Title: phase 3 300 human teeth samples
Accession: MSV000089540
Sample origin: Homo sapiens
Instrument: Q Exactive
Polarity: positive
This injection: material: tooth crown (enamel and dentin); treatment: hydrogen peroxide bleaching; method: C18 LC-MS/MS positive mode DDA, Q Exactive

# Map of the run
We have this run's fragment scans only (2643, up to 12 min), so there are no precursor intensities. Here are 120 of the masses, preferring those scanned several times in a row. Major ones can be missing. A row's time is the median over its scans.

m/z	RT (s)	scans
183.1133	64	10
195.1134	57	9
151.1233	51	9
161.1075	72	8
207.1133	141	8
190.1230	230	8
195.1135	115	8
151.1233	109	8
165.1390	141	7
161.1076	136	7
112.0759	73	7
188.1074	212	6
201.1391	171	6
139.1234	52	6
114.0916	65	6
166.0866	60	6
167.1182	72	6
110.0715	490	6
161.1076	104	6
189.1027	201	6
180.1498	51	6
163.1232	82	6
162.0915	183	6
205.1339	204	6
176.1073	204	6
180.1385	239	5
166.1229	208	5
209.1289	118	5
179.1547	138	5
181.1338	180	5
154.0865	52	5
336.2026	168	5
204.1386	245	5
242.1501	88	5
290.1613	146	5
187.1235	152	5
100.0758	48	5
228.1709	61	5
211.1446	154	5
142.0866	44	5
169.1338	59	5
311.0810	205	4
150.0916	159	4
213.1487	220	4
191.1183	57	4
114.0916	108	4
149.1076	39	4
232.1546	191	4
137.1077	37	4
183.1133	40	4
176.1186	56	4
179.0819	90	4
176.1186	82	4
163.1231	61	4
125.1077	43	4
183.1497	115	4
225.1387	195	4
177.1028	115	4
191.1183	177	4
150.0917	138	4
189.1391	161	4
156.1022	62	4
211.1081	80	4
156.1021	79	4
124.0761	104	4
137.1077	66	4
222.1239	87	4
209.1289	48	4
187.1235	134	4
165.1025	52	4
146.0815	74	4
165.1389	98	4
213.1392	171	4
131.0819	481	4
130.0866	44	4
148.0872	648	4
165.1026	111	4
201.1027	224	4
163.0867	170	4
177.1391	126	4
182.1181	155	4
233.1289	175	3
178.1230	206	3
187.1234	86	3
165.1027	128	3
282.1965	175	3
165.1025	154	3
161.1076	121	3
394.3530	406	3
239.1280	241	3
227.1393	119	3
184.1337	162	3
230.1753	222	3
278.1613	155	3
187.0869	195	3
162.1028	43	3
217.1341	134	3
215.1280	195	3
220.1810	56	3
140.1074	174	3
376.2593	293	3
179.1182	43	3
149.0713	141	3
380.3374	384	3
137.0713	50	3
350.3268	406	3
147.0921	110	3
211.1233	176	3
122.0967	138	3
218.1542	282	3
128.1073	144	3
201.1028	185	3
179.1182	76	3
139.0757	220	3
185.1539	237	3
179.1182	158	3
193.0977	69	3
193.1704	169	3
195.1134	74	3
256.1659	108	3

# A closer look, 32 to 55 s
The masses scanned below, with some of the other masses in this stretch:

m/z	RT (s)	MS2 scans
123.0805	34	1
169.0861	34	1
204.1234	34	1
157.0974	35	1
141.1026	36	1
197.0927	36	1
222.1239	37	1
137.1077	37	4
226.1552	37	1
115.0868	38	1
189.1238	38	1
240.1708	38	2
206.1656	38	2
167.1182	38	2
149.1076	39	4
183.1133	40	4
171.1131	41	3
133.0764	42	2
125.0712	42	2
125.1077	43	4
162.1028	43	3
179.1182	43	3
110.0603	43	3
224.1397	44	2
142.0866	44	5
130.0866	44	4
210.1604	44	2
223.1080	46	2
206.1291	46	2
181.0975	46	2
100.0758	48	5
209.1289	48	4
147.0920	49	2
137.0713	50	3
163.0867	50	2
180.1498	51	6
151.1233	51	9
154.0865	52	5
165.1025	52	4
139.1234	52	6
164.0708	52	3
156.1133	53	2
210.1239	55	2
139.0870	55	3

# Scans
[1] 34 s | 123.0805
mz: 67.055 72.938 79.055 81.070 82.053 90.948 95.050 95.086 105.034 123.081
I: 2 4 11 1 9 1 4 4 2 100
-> Ion formula C8H11O+; adduct and structure open. (p = 0.99).
Peaks: 123.081 C8H11O+ (precursor); 95.086 C7H11+; 95.050 C6H7O+; 81.070 C6H9+; 79.055 C6H7+; 67.055 C5H7+

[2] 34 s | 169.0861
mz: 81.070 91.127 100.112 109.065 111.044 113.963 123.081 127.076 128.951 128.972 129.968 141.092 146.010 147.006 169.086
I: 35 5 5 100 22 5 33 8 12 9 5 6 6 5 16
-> Ion formula C9H13O3+; adduct and structure open. (p = 1.00).
Peaks: 169.086 C9H13O3+ (precursor); 141.092 C8H13O2+; 127.076 C7H11O2+; 123.081 C8H11O+; 111.044 C6H7O2+; 109.065 C7H9O+; 81.070 C6H9+

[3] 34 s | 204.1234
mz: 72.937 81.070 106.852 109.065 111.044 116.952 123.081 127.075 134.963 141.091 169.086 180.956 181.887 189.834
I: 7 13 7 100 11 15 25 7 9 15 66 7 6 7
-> Ion C9H18NO4+, likely [M+NH4]+ of C9H14O4; structure open. (p = 0.98).
Peaks: 169.086 C9H13O3+; 141.091 C8H13O2+; 127.075 C7H11O2+; 123.081 C8H11O+; 111.044 C6H7O2+; 109.065 C7H9O+; 81.070 C6H9+

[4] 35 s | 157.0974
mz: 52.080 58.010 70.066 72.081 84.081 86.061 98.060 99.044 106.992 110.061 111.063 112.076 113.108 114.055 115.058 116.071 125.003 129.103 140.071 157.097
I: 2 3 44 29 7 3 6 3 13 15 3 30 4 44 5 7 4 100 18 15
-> Ion formula C7H13N2O2+; adduct and structure open. (p = 1.00).
Peaks: 157.097 C7H13N2O2+ (precursor); 140.071 C7H10NO2+; 129.103 C6H13N2O+; 116.071 C5H10NO2+; 114.055 C5H8NO2+; 113.108 C6H13N2+; 112.076 C6H10NO+; 110.061 C6H8NO+; 98.060 C5H8NO+; 84.081 C5H10N+; 72.081 C4H10N+; 70.066 C4H8N+

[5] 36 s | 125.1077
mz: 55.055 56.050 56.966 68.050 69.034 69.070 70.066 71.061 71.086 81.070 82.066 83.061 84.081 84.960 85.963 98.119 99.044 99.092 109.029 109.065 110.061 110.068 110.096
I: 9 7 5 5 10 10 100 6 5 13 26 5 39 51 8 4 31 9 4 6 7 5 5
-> Ion formula C7H13N2+; adduct and structure open. (p = 0.92).
Peaks: 99.092 C5H11N2+; 84.081 C5H10N+; 83.061 C4H7N2+; 82.066 C5H8N+; 81.070 C6H9+; 71.086 C5H11+; 71.061 C3H7N2+; 70.066 C4H8N+; 69.070 C5H9+; 68.050 C4H6N+; 56.050 C3H6N+; 55.055 C4H7+

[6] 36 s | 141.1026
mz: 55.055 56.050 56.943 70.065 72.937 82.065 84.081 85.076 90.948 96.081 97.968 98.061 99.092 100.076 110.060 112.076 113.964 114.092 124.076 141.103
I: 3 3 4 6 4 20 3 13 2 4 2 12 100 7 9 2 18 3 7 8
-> Ion formula C7H13N2O+; adduct and structure open. (p = 0.99).
Peaks: 141.103 C7H13N2O+ (precursor); 124.076 C7H10NO+; 110.060 C6H8NO+; 100.076 C5H10NO+; 99.092 C5H11N2+; 98.061 C5H8NO+; 96.081 C6H10N+; 85.076 C4H9N2+; 82.065 C5H8N+; 70.065 C4H8N+

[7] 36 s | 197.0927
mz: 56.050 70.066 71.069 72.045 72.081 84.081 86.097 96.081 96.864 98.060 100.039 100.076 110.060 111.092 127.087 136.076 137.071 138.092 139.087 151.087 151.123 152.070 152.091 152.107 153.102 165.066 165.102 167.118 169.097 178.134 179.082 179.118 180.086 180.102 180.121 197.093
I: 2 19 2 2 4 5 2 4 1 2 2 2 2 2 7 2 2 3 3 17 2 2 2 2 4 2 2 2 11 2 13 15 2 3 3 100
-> Ion formula C9H13N2O3+; adduct and structure open. (p = 0.99).
Peaks: 197.093 C9H13N2O3+ (precursor); 179.082 C9H11N2O2+; 169.097 C8H13N2O2+; 165.066 C8H9N2O2+; 153.102 C8H13N2O+; 152.070 C8H10NO2+; 151.087 C8H11N2O+; 139.087 C7H11N2O+; 138.092 C8H12NO+; 137.071 C7H9N2O+; 136.076 C8H10NO+; 127.087 C6H11N2O+; 111.092 C6H11N2+; 110.060 C6H8NO+; 100.076 C5H10NO+; 100.039 C4H6NO2+; 98.060 C5H8NO+; 96.081 C6H10N+; 84.081 C5H10N+; 72.081 C4H10N+; 72.045 C3H6NO+; 70.066 C4H8N+; 56.050 C3H6N+

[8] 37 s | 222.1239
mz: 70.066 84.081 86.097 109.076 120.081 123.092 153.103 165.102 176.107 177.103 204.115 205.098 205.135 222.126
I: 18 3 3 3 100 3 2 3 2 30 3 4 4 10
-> Ion formula C11H16N3O2+; adduct and structure open. (p = 0.99). Class: Carboxylic acids and derivatives.
Peaks: 222.126 C11H16N3O2+ (precursor); 205.098 C11H13N2O2+; 177.103 C10H13N2O+; 120.081 C8H10N+; 70.066 C4H8N+

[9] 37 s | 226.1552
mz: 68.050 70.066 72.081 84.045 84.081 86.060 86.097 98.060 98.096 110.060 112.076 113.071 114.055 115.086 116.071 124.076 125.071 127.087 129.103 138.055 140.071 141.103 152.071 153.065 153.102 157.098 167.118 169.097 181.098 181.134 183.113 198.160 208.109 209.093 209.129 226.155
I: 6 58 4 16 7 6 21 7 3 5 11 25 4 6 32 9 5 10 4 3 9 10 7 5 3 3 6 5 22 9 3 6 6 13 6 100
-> Ion formula C11H20N3O2+; adduct and structure open. (p = 0.91).
Peaks: 226.155 C11H20N3O2+ (precursor); 209.129 C11H17N2O2+; 198.160 C10H20N3O+; 183.113 C9H15N2O2+; 181.134 C10H17N2O+; 181.098 C9H13N2O2+; 169.097 C8H13N2O2+; 167.118 C9H15N2O+; 157.098 C7H13N2O2+; 153.102 C8H13N2O+; 153.065 C7H9N2O2+; 152.071 C8H10NO2+; 141.103 C7H13N2O+; 140.071 C7H10NO2+; 138.055 C7H8NO2+; 129.103 C6H13N2O+; 127.087 C6H11N2O+; 125.071 C6H9N2O+; 124.076 C7H10NO+; 116.071 C5H10NO2+; 115.086 C5H11N2O+; 114.055 C5H8NO2+; 113.071 C5H9N2O+; 112.076 C6H10NO+; 110.060 C6H8NO+; 98.096 C6H12N+; 98.060 C5H8NO+; 86.097 C5H12N+; 86.060 C4H8NO+; 84.081 C5H10N+; 84.045 C4H6NO+; 72.081 C4H10N+; 70.066 C4H8N+; 68.050 C4H6N+

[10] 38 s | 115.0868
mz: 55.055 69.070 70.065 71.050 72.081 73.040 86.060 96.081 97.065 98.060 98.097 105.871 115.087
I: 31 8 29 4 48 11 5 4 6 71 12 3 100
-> Ion formula C5H11N2O+; adduct and structure open. (p = 1.00).
Peaks: 115.087 C5H11N2O+ (precursor); 98.060 C5H8NO+; 86.060 C4H8NO+; 73.040 C2H5N2O+; 72.081 C4H10N+; 71.050 C4H7O+; 70.065 C4H8N+; 55.055 C4H7+

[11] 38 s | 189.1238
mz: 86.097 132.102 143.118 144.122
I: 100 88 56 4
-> Ion C8H17N2O3+, likely [M+H]+ of C8H16N2O3; structure open. (p = 0.98). Class: Carboxylic acids and derivatives.
Peaks: 143.118 C7H15N2O+; 132.102 C6H14NO2+; 86.097 C5H12N+
Structure candidates for C8H16N2O3 [M+H]+, most likely first: Gly-Ile, CCC(C)C(NC(=O)CN)C(=O)O, p=16%; Gly-Leu, CC(C)CC(NC(=O)CN)C(=O)O, p=12%; not listed, p=72%

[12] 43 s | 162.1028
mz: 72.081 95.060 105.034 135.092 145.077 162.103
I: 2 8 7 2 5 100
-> Ion C9H12N3+, likely [M+H]+ of C9H11N3; structure open. (p = 0.90).
Peaks: 162.103 C9H12N3+ (precursor); 145.077 C9H9N2+; 135.092 C8H11N2+; 95.060 C5H7N2+
Structure candidates for C9H11N3 [M+H]+, most likely first: 3,5,12-triazatricyclo[7.2.1.02,7]dodeca-2,4,6-triene, c1ncc2c(n1)C1CCC(C2)N1, p=18%; 4,6,12-triazatricyclo[7.2.1.02,7]dodeca-2,4,6-triene, c1ncc2c(n1)CC1CCC2N1, p=14%; hexane-1,3,6-tricarbonitrile, N#CCCCC(C#N)CCC#N, p=8%; not listed, p=60%

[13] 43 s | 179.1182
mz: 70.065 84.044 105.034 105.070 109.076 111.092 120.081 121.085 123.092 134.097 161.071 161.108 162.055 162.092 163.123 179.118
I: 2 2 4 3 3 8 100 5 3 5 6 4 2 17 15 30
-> Ion formula C10H15N2O+; adduct and structure open. Possibly formed in the source. (p = 1.00).
Peaks: 179.118 C10H15N2O+ (precursor); 162.092 C10H12NO+; 134.097 C9H12N+; 120.081 C8H10N+; 111.092 C6H11N2+; 105.034 C7H5O+

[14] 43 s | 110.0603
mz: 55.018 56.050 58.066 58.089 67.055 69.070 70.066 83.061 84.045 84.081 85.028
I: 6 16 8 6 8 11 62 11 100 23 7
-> Ion formula C6H8NO+; adduct and structure open. (p = 1.00).
Peaks: 84.045 C4H6NO+; 67.055 C5H7+; 56.050 C3H6N+; 55.018 C3H3O+

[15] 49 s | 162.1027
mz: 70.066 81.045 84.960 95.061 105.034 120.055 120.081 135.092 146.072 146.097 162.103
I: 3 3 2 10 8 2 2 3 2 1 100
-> Ion formula C9H12N3+; adduct and structure open. (p = 0.97).
Peaks: 162.103 C9H12N3+ (precursor); 146.072 C8H8N3+; 135.092 C8H11N2+; 120.081 C8H10N+; 120.055 C6H6N3+; 95.061 C5H7N2+; 81.045 C4H5N2+; 70.066 C4H8N+

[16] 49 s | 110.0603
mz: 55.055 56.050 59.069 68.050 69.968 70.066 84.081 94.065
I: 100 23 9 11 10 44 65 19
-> Ion formula C6H8NO+; adduct and structure open. (p = 1.00).
Peaks: 68.050 C4H6N+; 56.050 C3H6N+; 55.055 C4H7+

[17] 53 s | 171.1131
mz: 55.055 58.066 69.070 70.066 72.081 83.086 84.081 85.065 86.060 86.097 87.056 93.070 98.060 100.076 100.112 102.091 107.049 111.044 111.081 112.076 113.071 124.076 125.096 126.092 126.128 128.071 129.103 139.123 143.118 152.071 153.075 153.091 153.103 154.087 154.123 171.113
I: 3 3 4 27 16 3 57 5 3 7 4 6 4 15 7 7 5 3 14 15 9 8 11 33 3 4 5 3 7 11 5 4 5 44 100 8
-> Ion C8H15N2O2+, likely [M+H]+ of C8H14N2O2; structure open. (p = 0.71).
Peaks: 171.113 C8H15N2O2+ (precursor); 154.087 C8H12NO2+; 153.103 C8H13N2O+; 143.118 C7H15N2O+; 129.103 C6H13N2O+; 126.092 C7H12NO+; 124.076 C7H10NO+; 113.071 C5H9N2O+; 112.076 C6H10NO+; 111.081 C7H11O+; 107.049 C7H7O+; 102.091 C5H12NO+; 100.112 C6H14N+; 100.076 C5H10NO+; 93.070 C7H9+; 86.097 C5H12N+; 85.065 C5H9O+; 84.081 C5H10N+; 72.081 C4H10N+; 70.066 C4H8N+; 69.070 C5H9+

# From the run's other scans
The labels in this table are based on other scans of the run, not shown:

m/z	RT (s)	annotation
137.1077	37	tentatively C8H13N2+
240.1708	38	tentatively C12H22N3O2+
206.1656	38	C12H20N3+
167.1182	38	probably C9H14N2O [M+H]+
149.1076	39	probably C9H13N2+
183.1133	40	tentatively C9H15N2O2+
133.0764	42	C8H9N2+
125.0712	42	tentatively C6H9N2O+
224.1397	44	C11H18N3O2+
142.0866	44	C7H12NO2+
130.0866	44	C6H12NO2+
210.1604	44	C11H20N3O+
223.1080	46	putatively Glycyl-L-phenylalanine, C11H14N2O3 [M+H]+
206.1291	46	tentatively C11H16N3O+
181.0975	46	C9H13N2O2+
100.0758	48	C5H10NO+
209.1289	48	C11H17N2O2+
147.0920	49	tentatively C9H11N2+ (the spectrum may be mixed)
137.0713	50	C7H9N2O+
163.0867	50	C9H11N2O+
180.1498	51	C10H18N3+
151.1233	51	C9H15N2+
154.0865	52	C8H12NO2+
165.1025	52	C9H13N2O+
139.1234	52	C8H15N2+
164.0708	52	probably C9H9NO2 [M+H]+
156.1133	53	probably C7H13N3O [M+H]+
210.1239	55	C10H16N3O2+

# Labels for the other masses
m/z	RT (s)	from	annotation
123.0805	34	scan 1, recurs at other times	C8H11O+ (perhaps background, or a peak's tail)
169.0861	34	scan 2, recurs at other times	C9H13O3+ (perhaps background, or a peak's tail)
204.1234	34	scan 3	probably C9H14O4 [M+NH4]+
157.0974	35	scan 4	C7H13N2O2+
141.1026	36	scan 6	C7H13N2O+
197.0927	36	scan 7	C9H13N2O3+
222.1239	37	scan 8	C11H16N3O2+
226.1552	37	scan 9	C11H20N3O2+
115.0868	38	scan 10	C5H11N2O+
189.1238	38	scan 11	probably C8H16N2O3 [M+H]+
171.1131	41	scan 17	probably C8H14N2O2 [M+H]+
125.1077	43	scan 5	C7H13N2+
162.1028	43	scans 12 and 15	probably C9H11N3 [M+H]+
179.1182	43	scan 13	C10H15N2O+
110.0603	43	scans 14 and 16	C6H8NO+
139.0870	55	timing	probably [M+H-NH3]+ of the molecule that gives 156.1133 (C7H13N3O)

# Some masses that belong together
- At 53 s, 2 masses probably come from one molecule, C7H13N3O: 156.1133 [M+H]+ and 139.0870 [M+H-NH3]+.